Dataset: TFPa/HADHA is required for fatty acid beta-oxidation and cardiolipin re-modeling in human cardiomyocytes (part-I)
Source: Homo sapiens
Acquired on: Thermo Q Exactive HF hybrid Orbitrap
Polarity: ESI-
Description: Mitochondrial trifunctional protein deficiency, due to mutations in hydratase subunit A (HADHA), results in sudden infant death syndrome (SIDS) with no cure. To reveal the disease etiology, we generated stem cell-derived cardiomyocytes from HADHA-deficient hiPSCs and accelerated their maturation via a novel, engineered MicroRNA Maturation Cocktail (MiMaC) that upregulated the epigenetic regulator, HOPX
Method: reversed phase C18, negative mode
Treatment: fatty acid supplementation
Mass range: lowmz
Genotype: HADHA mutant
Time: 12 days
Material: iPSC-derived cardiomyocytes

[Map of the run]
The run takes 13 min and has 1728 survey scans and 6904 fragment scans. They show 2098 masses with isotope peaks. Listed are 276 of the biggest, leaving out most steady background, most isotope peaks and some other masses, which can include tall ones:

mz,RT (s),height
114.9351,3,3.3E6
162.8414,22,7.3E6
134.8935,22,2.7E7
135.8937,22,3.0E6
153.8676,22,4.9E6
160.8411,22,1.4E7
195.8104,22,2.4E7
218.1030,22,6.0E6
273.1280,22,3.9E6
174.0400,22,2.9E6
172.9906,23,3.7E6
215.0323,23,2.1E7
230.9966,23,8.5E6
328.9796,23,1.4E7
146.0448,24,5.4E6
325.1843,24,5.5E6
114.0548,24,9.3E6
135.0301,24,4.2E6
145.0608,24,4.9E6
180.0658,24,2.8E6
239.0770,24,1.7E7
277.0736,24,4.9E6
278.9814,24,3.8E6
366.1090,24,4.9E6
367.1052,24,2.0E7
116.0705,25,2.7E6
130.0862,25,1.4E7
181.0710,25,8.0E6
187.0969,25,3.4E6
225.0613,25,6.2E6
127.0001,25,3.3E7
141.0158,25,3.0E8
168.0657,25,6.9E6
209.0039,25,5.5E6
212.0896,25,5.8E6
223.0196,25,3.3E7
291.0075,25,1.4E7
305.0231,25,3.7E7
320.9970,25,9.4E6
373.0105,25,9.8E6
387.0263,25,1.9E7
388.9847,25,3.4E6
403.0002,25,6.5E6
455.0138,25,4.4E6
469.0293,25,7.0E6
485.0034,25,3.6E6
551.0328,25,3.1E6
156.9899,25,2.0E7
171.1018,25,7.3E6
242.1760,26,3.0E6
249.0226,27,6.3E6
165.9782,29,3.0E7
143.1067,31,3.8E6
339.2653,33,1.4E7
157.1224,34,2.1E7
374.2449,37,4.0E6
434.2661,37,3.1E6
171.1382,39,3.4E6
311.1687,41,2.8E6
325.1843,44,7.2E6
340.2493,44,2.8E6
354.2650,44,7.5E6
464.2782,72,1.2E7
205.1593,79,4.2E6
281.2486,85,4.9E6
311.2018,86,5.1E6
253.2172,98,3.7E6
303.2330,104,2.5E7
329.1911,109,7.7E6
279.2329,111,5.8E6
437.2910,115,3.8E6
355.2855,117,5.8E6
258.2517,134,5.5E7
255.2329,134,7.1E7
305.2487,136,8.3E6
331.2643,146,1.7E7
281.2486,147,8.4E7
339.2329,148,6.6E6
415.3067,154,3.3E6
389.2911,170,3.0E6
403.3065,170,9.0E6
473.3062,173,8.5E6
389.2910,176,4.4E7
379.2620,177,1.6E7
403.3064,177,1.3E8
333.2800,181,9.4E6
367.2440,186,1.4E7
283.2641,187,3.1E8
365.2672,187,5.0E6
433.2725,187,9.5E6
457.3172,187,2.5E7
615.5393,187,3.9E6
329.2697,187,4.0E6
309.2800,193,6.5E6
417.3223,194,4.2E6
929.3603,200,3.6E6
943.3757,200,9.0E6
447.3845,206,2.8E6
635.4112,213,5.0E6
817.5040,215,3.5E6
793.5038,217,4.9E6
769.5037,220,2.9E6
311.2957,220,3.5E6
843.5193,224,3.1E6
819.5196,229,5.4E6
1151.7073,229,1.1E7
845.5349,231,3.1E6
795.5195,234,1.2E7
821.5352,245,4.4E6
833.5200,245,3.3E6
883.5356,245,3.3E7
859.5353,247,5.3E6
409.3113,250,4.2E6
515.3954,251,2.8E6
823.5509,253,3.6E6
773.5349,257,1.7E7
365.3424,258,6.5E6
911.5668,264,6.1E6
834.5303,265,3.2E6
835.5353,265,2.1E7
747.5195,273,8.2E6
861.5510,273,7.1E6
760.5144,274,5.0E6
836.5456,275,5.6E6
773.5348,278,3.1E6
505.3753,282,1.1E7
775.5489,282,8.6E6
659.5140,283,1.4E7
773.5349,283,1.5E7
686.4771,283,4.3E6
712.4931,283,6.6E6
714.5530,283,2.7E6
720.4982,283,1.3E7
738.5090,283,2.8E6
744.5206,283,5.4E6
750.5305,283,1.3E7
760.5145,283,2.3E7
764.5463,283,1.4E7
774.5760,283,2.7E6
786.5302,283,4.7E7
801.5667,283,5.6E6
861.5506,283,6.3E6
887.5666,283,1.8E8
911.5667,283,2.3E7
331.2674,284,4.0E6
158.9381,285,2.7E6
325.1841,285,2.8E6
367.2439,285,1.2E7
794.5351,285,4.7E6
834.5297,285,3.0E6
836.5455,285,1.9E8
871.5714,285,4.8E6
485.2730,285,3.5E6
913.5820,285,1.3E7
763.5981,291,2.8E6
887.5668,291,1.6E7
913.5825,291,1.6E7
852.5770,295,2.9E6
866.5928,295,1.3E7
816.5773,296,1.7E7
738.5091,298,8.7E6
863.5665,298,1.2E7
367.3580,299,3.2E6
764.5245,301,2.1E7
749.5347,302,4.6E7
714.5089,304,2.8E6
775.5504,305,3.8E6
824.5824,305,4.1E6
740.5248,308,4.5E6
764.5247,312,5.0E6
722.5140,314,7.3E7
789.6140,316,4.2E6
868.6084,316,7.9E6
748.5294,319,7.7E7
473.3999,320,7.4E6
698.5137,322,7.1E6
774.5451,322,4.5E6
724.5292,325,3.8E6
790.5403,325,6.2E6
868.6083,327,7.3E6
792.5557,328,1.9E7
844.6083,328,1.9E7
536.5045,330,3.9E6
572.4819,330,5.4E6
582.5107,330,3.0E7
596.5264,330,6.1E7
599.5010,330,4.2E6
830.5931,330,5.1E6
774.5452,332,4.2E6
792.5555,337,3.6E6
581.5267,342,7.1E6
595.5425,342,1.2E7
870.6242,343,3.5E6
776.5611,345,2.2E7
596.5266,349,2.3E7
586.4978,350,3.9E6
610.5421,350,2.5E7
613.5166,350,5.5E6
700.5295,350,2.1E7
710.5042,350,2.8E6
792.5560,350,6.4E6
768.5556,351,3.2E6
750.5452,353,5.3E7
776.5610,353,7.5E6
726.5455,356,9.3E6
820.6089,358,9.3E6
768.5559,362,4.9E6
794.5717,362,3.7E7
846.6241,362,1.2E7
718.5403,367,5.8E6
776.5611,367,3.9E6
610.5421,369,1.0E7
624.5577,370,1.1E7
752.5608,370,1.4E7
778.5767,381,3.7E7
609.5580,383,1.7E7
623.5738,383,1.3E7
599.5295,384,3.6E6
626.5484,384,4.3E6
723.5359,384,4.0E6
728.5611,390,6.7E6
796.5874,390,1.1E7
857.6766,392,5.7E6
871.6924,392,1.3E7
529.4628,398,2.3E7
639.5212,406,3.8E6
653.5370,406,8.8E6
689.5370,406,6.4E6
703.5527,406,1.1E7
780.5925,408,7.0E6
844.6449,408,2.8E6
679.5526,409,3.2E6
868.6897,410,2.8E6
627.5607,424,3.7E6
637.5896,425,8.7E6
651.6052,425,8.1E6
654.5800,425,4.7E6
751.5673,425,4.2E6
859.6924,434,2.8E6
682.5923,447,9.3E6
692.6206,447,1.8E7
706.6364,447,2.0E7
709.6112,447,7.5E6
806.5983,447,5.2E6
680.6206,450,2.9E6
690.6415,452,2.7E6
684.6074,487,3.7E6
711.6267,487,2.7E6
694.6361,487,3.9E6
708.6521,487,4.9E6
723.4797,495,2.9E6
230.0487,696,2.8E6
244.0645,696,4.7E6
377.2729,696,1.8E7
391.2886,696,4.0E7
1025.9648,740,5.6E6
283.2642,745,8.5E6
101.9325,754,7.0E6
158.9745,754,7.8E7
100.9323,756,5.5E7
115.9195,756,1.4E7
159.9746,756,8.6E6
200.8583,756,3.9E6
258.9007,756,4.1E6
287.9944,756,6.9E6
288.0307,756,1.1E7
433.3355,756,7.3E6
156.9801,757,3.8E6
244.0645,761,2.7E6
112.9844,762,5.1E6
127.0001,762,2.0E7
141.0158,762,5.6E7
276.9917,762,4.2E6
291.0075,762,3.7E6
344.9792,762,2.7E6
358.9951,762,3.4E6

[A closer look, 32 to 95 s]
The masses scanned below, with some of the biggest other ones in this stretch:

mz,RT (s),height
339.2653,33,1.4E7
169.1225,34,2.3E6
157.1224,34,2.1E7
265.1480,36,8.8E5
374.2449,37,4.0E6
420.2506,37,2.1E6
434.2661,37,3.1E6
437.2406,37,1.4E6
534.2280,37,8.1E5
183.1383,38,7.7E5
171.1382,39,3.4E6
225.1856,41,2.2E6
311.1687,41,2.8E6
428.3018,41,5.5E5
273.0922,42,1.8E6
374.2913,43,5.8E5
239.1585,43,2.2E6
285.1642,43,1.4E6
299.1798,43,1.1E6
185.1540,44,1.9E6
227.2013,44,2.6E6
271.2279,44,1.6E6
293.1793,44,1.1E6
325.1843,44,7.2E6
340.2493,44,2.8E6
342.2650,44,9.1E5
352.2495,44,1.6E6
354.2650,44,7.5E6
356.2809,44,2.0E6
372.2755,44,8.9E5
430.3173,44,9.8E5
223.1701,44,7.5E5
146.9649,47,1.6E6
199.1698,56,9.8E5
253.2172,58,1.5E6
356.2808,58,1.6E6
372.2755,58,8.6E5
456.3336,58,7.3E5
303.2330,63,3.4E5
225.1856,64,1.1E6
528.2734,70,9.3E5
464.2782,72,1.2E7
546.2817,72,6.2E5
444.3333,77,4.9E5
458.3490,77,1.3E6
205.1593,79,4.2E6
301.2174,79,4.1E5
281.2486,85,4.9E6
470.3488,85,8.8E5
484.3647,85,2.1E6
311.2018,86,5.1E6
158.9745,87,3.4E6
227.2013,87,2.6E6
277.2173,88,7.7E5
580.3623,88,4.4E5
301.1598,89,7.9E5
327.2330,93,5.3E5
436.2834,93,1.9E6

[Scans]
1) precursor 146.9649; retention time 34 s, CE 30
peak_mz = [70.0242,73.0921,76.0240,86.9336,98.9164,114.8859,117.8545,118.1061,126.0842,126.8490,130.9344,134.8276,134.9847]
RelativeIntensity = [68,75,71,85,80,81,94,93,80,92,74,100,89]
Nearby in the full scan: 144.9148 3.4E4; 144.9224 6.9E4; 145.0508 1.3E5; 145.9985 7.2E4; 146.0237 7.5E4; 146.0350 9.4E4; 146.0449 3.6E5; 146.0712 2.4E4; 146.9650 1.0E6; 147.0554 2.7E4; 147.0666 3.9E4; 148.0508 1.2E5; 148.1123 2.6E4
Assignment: Reads as inorganic or metal-containing ion.

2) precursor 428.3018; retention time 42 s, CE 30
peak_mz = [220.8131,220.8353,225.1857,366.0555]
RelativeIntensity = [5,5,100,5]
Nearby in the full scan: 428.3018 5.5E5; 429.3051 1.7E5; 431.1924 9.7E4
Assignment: Ion formula probably C23H42NO6-. Class: Fatty Acyls.
Fragment ions:
- 225.1857 = C14H25O2-

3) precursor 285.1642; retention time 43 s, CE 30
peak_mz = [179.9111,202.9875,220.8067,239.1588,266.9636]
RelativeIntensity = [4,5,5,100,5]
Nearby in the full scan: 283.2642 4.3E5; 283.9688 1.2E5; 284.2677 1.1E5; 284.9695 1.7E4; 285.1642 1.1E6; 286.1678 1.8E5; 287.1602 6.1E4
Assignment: Mass differences fit CH2O2 to 239.1588. Tentative formulas, best first: C14H25N2O2S-, score 0.58.

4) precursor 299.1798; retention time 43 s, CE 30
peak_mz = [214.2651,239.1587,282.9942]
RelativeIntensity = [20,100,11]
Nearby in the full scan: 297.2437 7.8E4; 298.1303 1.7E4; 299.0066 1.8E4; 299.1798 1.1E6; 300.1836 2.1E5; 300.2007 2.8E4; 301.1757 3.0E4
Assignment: Mass differences fit C2H4O2 to 239.1587. Tentative formulas, best first: C15H27N2O2S-, score 0.29.

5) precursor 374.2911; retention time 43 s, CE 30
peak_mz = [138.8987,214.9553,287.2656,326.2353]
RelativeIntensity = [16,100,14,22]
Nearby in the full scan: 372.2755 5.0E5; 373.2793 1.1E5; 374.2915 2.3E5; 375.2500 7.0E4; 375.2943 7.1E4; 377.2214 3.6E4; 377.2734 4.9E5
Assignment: Ion formula probably C20H40NO5-. A better scan would help confirm this.

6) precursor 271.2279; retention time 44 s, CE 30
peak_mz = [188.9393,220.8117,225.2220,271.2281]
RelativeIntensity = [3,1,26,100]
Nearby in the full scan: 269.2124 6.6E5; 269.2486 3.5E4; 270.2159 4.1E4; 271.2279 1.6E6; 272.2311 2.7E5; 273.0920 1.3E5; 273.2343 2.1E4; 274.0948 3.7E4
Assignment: Ion formula C16H31O3-; adduct and structure open. Class: Fatty Acyls.
Fragment ions:
- 225.2220 = C15H29O-
- 271.2281 = C16H31O3- (precursor)

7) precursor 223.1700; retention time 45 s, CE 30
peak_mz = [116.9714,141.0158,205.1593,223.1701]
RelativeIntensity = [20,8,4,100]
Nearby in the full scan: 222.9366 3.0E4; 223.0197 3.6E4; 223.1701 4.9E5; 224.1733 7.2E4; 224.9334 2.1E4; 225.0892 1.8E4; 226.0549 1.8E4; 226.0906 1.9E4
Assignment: Ion formula probably C14H23O2-.

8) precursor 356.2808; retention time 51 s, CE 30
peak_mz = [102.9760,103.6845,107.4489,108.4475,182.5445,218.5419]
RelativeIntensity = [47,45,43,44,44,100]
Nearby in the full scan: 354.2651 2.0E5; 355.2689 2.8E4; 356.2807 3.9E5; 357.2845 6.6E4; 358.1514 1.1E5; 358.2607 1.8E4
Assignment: Ion formula probably C20H38NO4-. This ion alone may not settle the call. Some main peaks are unassigned, so the spectrum may be mixed.

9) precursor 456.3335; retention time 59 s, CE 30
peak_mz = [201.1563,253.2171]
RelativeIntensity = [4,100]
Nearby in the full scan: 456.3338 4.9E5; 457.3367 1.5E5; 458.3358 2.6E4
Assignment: Ion formula probably C25H46NO6-. Class: Fatty Acyls.
Fragment ions:
- 253.2171 = C16H29O2-

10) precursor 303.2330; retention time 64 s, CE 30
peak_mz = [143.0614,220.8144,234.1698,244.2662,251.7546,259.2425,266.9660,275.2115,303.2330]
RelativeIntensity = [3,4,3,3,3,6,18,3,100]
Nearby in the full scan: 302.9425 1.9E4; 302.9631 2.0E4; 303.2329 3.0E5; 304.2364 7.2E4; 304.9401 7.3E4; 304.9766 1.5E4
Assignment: Mass differences fit CO2 to 259.2425.

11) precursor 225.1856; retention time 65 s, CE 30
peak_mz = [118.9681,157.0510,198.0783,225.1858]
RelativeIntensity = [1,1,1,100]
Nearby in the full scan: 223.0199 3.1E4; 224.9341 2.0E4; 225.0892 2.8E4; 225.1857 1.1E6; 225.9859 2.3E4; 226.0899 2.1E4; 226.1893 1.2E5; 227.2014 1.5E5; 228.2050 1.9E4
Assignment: Ion formula probably C14H25O2-.

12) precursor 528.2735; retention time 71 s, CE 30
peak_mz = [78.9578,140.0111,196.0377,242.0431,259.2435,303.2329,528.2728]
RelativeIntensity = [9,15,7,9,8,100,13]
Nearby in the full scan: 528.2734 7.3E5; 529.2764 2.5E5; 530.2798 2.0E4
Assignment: Likely formula C26H44NO8P ([M-H]-, ion C26H43NO8P-). Class: Glycerophospholipids.
Fragment ions:
- 140.0111 = C2H7NO4P-
- 196.0377 = C5H11NO5P-
- 242.0431 = C6H13NO7P-
- 259.2435 = C19H31-
- 303.2329 = C20H31O2-
- 528.2728 = C26H43NO8P- (precursor)
Structure candidates for C26H44NO8P [M-H]-, most likely first:
- 12% CCCCCC=CCC=CCC=CCC=CCCCC(=O)OC(COC=O)COP(=O)(O)OCCN (in silico)
- 6% CCCCCC=CCC=CCC=CCC=CCCCC(=O)OCC(COP(=O)(O)OCCN)OC=O (in silico)
- 82% not listed

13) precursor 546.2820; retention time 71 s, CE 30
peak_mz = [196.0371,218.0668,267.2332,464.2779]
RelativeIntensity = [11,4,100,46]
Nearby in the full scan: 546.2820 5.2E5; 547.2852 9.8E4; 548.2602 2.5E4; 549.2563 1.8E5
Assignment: Tentative formulas, best first: C28H40N3O8-, score 0.11.

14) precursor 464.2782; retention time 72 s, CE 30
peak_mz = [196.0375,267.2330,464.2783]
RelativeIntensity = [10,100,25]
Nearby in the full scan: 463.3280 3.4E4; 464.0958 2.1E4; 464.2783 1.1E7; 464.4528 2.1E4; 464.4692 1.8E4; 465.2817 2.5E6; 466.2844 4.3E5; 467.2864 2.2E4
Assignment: LPE 17:1, C22H44NO7P, [M-H]-; lysophosphatidylethanolamine by its class-specific fragments.
Fragment ions:
- 196.0375 = C5H11NO5P-
- 267.2330 = C17H31O2-
- 464.2783 = C22H43NO7P- (precursor)

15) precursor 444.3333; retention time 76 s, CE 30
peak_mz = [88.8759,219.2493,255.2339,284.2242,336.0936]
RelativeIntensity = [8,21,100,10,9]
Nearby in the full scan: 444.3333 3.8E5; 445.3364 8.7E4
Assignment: Ion formula probably C24H46NO6-.

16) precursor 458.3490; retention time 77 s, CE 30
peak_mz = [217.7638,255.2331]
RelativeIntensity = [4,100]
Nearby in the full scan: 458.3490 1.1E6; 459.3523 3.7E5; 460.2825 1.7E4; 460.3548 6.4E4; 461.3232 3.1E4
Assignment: Ion formula probably C25H48NO6-.
Fragment ions:
- 255.2331 = C16H31O2-

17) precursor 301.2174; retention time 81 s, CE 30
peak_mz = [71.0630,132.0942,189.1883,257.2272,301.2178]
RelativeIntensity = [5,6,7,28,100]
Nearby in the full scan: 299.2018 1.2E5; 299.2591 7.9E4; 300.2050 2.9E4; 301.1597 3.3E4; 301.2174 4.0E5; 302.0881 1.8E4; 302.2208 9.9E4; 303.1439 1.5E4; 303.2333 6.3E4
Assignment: Likely formula C20H30O2 ([M-H]-, ion C20H29O2-).
Fragment ions:
- 132.0942 = C10H12-•
- 257.2272 = C19H29-
- 301.2178 = C20H29O2- (precursor)

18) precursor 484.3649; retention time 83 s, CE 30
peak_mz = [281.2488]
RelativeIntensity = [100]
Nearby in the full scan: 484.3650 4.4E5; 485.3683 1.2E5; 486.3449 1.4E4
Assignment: Ion formula C27H50NO6-; adduct and structure open. A better scan would help confirm this.
Fragment ions:
- 281.2488 = C18H33O2-

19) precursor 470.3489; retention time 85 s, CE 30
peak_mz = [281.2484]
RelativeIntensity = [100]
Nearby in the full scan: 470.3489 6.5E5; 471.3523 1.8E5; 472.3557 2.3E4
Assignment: Ion formula probably C26H48NO6-.
Fragment ions:
- 281.2484 = C18H33O2-

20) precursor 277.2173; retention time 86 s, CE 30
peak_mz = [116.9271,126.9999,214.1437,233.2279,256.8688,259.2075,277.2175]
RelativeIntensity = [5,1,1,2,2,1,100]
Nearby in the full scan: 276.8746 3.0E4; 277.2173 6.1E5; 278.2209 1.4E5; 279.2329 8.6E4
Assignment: Ion formula probably C18H29O2-.

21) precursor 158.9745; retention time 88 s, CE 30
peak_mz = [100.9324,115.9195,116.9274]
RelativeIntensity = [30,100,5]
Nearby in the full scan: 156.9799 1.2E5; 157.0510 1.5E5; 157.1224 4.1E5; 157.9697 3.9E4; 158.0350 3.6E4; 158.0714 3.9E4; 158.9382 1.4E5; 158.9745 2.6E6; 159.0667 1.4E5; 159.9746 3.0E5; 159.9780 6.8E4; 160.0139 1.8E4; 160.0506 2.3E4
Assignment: Reads as inorganic or metal-containing ion.

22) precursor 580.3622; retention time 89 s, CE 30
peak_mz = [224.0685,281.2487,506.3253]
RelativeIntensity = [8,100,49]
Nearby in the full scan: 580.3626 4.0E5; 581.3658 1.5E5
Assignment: Tentatively the lipid LPC 18:1 (C26H52NO7P, [M+CH3COO]-).
Fragment ions:
- 224.0685 = C7H15NO5P-
- 281.2487 = C18H33O2-
- 506.3253 = C25H49NO7P-

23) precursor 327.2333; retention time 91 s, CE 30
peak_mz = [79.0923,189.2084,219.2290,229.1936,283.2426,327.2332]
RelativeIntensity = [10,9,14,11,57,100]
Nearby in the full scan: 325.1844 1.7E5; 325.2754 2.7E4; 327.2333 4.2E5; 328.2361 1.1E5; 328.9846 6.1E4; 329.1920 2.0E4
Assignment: Tentatively the lipid FA 22:6 (C22H32O2, [M-H]-).
Fragment ions:
- 283.2426 = C21H31-
- 327.2332 = C22H31O2- (precursor)

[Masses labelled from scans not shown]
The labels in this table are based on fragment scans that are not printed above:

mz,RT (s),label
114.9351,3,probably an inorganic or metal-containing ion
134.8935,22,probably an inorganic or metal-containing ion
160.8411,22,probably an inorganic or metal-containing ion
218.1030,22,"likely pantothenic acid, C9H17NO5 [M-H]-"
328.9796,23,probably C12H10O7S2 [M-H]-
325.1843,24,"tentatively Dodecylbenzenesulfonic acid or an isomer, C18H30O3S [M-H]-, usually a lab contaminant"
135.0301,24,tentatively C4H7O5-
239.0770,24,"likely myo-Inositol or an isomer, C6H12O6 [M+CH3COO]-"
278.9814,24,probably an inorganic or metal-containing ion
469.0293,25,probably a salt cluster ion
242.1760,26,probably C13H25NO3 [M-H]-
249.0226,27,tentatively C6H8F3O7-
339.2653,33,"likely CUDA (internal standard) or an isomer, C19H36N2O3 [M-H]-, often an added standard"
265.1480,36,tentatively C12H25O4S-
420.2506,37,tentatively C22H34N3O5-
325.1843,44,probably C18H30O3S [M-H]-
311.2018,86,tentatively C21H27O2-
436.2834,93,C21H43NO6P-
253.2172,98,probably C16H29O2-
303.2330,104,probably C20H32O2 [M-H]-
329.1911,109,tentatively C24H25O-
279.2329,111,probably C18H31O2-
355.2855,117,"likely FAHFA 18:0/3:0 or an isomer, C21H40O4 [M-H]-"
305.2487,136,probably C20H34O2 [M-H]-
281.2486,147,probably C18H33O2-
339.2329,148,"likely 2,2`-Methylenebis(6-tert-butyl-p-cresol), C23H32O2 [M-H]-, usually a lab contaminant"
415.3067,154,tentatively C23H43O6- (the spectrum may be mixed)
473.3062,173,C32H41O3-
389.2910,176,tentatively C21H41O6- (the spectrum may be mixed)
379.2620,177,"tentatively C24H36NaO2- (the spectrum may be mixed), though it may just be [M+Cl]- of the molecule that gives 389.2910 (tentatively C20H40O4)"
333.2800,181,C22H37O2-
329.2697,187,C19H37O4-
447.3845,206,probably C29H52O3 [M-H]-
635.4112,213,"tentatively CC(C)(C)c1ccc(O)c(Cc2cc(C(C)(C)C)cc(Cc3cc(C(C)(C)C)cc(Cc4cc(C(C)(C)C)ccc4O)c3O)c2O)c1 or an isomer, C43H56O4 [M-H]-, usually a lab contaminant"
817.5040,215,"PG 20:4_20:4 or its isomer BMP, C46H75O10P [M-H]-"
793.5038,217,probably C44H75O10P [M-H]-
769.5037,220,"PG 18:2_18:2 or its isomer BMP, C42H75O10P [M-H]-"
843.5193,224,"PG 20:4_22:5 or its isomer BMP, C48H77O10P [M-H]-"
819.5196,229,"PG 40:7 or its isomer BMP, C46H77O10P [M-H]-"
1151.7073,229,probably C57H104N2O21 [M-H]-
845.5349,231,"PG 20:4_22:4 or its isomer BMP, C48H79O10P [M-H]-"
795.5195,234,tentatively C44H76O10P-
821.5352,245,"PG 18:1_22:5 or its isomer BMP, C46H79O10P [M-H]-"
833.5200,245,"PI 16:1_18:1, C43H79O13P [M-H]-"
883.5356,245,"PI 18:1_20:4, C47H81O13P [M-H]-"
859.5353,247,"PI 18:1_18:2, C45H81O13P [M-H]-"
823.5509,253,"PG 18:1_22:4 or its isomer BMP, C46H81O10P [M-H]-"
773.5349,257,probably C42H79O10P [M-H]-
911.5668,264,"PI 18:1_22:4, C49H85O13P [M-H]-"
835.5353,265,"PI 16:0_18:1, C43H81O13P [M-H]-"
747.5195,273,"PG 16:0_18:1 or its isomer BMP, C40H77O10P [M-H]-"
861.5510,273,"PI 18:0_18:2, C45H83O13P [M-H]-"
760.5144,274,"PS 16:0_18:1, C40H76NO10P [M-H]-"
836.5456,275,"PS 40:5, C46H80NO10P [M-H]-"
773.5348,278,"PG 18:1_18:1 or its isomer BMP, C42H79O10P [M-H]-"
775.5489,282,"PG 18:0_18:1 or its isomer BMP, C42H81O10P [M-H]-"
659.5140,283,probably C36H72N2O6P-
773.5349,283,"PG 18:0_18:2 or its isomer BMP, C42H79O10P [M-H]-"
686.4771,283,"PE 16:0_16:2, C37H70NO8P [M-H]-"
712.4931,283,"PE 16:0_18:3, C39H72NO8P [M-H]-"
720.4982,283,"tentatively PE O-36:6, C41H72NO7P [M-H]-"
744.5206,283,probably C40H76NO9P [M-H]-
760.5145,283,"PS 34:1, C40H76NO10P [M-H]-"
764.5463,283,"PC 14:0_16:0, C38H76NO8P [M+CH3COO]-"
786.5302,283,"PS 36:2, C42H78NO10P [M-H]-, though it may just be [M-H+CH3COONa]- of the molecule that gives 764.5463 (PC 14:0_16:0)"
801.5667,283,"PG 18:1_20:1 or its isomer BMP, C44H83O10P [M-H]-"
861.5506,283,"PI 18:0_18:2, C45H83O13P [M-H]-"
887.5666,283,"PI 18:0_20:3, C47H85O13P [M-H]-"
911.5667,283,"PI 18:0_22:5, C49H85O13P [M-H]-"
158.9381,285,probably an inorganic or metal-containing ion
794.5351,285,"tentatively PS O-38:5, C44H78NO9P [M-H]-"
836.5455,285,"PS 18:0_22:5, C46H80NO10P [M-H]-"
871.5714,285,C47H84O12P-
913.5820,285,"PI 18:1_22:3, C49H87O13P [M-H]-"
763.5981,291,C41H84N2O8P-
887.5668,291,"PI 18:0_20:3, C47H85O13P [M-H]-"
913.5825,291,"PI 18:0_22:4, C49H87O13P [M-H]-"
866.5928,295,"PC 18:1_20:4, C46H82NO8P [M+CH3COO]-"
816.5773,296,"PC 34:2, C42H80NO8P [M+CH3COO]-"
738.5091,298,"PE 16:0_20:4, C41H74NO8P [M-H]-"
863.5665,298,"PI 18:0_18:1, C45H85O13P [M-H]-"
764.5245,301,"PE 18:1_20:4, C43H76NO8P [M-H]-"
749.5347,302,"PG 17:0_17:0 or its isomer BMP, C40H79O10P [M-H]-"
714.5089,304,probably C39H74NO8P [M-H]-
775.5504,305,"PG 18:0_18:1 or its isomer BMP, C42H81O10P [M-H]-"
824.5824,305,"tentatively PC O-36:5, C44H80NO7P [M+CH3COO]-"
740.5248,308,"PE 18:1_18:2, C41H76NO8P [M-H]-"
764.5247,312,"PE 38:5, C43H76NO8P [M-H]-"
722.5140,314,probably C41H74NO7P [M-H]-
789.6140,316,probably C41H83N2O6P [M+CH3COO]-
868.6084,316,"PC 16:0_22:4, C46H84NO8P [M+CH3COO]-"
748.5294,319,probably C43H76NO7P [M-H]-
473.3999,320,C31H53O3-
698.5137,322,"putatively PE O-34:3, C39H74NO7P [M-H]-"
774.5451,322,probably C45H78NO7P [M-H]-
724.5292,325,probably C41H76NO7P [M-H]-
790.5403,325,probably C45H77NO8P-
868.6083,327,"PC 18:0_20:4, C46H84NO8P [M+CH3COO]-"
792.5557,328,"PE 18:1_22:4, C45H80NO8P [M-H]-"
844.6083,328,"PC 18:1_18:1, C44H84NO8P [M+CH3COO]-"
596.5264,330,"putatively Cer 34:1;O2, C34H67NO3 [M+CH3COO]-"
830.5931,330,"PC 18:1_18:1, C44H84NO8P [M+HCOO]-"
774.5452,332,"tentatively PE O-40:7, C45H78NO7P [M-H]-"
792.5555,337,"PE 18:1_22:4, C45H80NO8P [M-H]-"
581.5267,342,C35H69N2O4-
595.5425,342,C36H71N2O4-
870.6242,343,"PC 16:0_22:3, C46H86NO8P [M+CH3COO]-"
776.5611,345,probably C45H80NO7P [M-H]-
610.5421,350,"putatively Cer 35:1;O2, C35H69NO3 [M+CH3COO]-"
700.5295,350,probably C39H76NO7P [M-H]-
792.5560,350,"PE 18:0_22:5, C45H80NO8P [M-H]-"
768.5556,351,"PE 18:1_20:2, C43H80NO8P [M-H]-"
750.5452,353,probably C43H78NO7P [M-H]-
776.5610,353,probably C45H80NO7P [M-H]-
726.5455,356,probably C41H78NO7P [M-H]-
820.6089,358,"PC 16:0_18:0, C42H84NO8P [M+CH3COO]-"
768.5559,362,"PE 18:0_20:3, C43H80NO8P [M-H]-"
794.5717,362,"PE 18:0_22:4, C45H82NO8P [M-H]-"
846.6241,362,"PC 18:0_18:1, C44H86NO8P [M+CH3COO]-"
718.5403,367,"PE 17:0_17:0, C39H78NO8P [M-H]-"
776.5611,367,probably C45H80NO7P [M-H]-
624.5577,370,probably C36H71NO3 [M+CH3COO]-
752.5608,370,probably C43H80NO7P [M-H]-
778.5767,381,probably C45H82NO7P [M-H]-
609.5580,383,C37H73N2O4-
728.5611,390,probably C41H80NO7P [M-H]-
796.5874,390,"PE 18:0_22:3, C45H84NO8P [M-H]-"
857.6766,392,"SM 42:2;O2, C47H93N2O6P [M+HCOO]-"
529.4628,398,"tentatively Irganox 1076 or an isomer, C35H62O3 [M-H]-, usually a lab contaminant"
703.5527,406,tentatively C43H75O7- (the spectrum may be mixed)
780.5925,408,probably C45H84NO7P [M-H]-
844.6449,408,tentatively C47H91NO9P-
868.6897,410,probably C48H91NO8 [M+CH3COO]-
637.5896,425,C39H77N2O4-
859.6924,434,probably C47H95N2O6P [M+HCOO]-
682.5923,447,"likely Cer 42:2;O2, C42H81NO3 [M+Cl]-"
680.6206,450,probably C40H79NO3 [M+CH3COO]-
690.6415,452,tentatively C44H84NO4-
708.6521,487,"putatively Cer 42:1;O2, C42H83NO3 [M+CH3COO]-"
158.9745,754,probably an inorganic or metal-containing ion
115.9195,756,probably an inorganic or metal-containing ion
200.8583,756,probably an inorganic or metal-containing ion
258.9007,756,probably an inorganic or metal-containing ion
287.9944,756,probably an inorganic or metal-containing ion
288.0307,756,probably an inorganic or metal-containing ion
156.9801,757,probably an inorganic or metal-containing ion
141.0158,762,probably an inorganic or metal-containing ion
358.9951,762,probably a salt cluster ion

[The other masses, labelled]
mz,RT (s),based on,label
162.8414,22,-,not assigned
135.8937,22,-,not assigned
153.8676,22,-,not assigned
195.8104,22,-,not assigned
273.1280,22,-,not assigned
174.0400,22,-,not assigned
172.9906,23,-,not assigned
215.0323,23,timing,probably [M+Cl]- of the molecule that gives 239.0770 (likely myo-Inositol or an isomer)
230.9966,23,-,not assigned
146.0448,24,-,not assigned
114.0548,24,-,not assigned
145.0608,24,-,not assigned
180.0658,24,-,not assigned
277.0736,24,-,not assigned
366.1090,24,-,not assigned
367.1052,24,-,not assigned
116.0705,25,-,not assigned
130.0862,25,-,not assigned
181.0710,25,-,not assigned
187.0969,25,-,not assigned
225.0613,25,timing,probably [M+HCOO]- of the molecule that gives 239.0770 (likely myo-Inositol or an isomer)
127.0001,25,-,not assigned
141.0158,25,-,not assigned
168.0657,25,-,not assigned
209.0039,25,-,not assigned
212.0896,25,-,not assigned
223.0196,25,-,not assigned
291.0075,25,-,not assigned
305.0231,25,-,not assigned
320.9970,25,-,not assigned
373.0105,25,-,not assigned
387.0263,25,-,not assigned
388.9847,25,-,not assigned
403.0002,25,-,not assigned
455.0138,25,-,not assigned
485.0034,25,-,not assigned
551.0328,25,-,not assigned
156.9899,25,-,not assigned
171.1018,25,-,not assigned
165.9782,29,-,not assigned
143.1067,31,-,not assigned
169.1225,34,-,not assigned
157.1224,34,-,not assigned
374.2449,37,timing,probably [M-H]- of the molecule that gives 420.2506 (tentatively C21H33N3O3)
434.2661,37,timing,probably [M+CH3COO]- of the molecule that gives 420.2506 (tentatively C21H33N3O3)
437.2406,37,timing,probably [M+NO3]- of the molecule that gives 420.2506 (tentatively C21H33N3O3)
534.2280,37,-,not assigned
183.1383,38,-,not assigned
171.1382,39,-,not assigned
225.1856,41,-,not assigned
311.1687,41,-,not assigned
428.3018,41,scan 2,tentatively C23H42NO6-
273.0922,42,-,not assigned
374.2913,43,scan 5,tentatively C20H40NO5-
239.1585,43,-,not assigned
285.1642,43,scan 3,not assigned
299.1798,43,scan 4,not assigned
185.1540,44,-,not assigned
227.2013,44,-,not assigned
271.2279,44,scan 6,C16H31O3-
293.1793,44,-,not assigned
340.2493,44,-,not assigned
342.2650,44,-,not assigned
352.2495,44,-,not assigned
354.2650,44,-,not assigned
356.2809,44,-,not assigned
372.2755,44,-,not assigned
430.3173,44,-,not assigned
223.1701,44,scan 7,tentatively C14H23O2-
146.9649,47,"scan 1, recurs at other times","probably an inorganic or metal-containing ion (perhaps background, or a peak's tail)"
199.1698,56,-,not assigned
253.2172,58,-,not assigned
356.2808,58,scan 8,tentatively C20H38NO4- (the spectrum may be mixed)
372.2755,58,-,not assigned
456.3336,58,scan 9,tentatively C25H46NO6-
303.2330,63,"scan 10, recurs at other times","not assigned (perhaps background, or a peak's tail)"
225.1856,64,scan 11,tentatively C14H25O2-
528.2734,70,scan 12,probably C26H44NO8P [M-H]-
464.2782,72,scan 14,"LPE 17:1, C22H44NO7P [M-H]-"
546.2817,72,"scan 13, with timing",probably [M-H+CH3COONa]- of the molecule that gives 464.2782 (LPE 17:1)
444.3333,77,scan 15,tentatively C24H46NO6-
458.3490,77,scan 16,tentatively C25H48NO6-
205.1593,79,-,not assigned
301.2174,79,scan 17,probably C20H30O2 [M-H]-
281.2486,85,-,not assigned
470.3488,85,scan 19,tentatively C26H48NO6-
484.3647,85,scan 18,probably C27H50NO6-
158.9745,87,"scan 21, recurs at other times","probably an inorganic or metal-containing ion (perhaps background, or a peak's tail)"
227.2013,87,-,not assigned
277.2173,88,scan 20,tentatively C18H29O2-
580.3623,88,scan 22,"tentatively LPC 18:1, C26H52NO7P [M+CH3COO]-"
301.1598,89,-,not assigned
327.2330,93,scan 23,"tentatively FA 22:6, C22H32O2 [M-H]-"
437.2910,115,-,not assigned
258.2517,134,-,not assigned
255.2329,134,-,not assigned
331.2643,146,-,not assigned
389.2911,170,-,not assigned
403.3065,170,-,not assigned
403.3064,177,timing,probably [M+CH3COO]- of the molecule that gives 389.2910 (tentatively C20H40O4)
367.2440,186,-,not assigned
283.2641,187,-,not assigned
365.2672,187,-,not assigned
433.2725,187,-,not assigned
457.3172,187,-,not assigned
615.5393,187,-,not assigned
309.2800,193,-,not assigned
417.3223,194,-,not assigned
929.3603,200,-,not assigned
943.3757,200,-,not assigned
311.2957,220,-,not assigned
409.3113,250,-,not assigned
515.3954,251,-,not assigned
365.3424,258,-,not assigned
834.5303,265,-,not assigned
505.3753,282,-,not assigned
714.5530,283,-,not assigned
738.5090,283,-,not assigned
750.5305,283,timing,probably [M+HCOO]- of the molecule that gives 764.5463 (PC 14:0_16:0)
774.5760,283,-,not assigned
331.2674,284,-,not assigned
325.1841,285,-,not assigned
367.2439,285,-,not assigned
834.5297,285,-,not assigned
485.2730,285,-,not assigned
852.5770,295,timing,probably [M+HCOO]- of the molecule that gives 866.5928 (PC 18:1_20:4)
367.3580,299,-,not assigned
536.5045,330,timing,probably [M-H]- of the molecule that gives 596.5264 (putatively Cer 34:1;O2)
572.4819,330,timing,probably [M+Cl]- of the molecule that gives 596.5264 (putatively Cer 34:1;O2)
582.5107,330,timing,probably [M+HCOO]- of the molecule that gives 596.5264 (putatively Cer 34:1;O2)
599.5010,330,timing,probably [M+NO3]- of the molecule that gives 596.5264 (putatively Cer 34:1;O2)
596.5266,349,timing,probably [M+HCOO]- of the molecule that gives 610.5421 (putatively Cer 35:1;O2)
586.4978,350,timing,probably [M+Cl]- of the molecule that gives 610.5421 (putatively Cer 35:1;O2)
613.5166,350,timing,probably [M+NO3]- of the molecule that gives 610.5421 (putatively Cer 35:1;O2)
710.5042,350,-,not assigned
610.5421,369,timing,probably [M+HCOO]- of the molecule that gives 624.5577 (C36H71NO3)
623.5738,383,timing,probably [M+CH3COO]- of the molecule that gives 609.5580 (C36H72N2O2)
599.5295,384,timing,probably [M+Cl]- of the molecule that gives 609.5580 (C36H72N2O2)
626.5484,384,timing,probably [M+NO3]- of the molecule that gives 609.5580 (C36H72N2O2)
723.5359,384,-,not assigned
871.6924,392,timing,probably [M+CH3COO]- of the molecule that gives 857.6766 (SM 42:2;O2)
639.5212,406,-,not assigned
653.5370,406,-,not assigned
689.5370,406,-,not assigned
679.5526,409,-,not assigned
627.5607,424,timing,probably [M+Cl]- of the molecule that gives 637.5896 (C38H76N2O2)
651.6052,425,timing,probably [M+CH3COO]- of the molecule that gives 637.5896 (C38H76N2O2)
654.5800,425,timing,probably [M+NO3]- of the molecule that gives 637.5896 (C38H76N2O2)
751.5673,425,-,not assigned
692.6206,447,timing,probably [M+HCOO]- of the molecule that gives 682.5923 (likely Cer 42:2;O2)
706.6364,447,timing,probably [M+CH3COO]- of the molecule that gives 682.5923 (likely Cer 42:2;O2)
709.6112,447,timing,probably [M+NO3]- of the molecule that gives 682.5923 (likely Cer 42:2;O2)
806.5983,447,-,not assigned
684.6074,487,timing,probably [M+Cl]- of the molecule that gives 708.6521 (putatively Cer 42:1;O2)
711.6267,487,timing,probably [M+NO3]- of the molecule that gives 708.6521 (putatively Cer 42:1;O2)
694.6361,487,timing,probably [M+HCOO]- of the molecule that gives 708.6521 (putatively Cer 42:1;O2)
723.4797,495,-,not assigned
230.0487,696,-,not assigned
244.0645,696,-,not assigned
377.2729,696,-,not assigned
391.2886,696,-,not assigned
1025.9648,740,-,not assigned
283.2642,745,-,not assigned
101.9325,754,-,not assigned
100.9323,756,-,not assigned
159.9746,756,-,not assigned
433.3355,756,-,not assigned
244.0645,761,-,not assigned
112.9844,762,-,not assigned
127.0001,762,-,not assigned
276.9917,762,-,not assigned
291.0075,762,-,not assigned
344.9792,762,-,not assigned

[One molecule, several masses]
- At 24 s, 3 masses probably come from one molecule, likely myo-Inositol or an isomer (C6H12O6): 239.0770 [M+CH3COO]-, 225.0613 [M+HCOO]- and 215.0323 [M+Cl]-.
- At 37 s, 4 masses probably come from one molecule, C21H33N3O3: 420.2506 [M+HCOO]-, 374.2449 [M-H]-, 434.2661 [M+CH3COO]- and 437.2406 [M+NO3]-.
- At 72 s, 2 masses probably come from one molecule, LPE 17:1 (C22H44NO7P): 464.2782 [M-H]- and 546.2817 [M-H+CH3COONa]-.
- At 176 s, 2 masses probably come from one molecule, C20H40O4: 389.2910 [M+HCOO]- and 403.3064 [M+CH3COO]-.
- At 283 s, 2 masses probably come from one molecule, PC 14:0_16:0 (C38H76NO8P): 764.5463 [M+CH3COO]- and 750.5305 [M+HCOO]-.
- At 295 s, 2 masses probably come from one molecule, PC 18:1_20:4 (C46H82NO8P): 866.5928 [M+CH3COO]- and 852.5770 [M+HCOO]-.
- At 330 s, 5 masses probably come from one molecule, putatively Cer 34:1;O2 (C34H67NO3): 596.5264 [M+CH3COO]-, 536.5045 [M-H]-, 582.5107 [M+HCOO]-, 572.4819 [M+Cl]- and 599.5010 [M+NO3]-.
- At 350 s, 4 masses probably come from one molecule, putatively Cer 35:1;O2 (C35H69NO3): 610.5421 [M+CH3COO]-, 596.5266 [M+HCOO]-, 586.4978 [M+Cl]- and 613.5166 [M+NO3]-.
- At 370 s, 2 masses probably come from one molecule, C36H71NO3: 624.5577 [M+CH3COO]- and 610.5421 [M+HCOO]-.
- At 383 s, 4 masses probably come from one molecule, C36H72N2O2: 609.5580 [M+HCOO]-, 623.5738 [M+CH3COO]-, 599.5295 [M+Cl]- and 626.5484 [M+NO3]-.
- At 392 s, 2 masses probably come from one molecule, SM 42:2;O2 (C47H93N2O6P): 857.6766 [M+HCOO]- and 871.6924 [M+CH3COO]-.
- At 425 s, 4 masses probably come from one molecule, C38H76N2O2: 637.5896 [M+HCOO]-, 651.6052 [M+CH3COO]-, 627.5607 [M+Cl]- and 654.5800 [M+NO3]-.
- At 447 s, 4 masses probably come from one molecule, likely Cer 42:2;O2 (C42H81NO3): 682.5923 [M+Cl]-, 692.6206 [M+HCOO]-, 706.6364 [M+CH3COO]- and 709.6112 [M+NO3]-.
- At 487 s, 4 masses probably come from one molecule, putatively Cer 42:1;O2 (C42H83NO3): 708.6521 [M+CH3COO]-, 694.6361 [M+HCOO]-, 684.6074 [M+Cl]- and 711.6267 [M+NO3]-.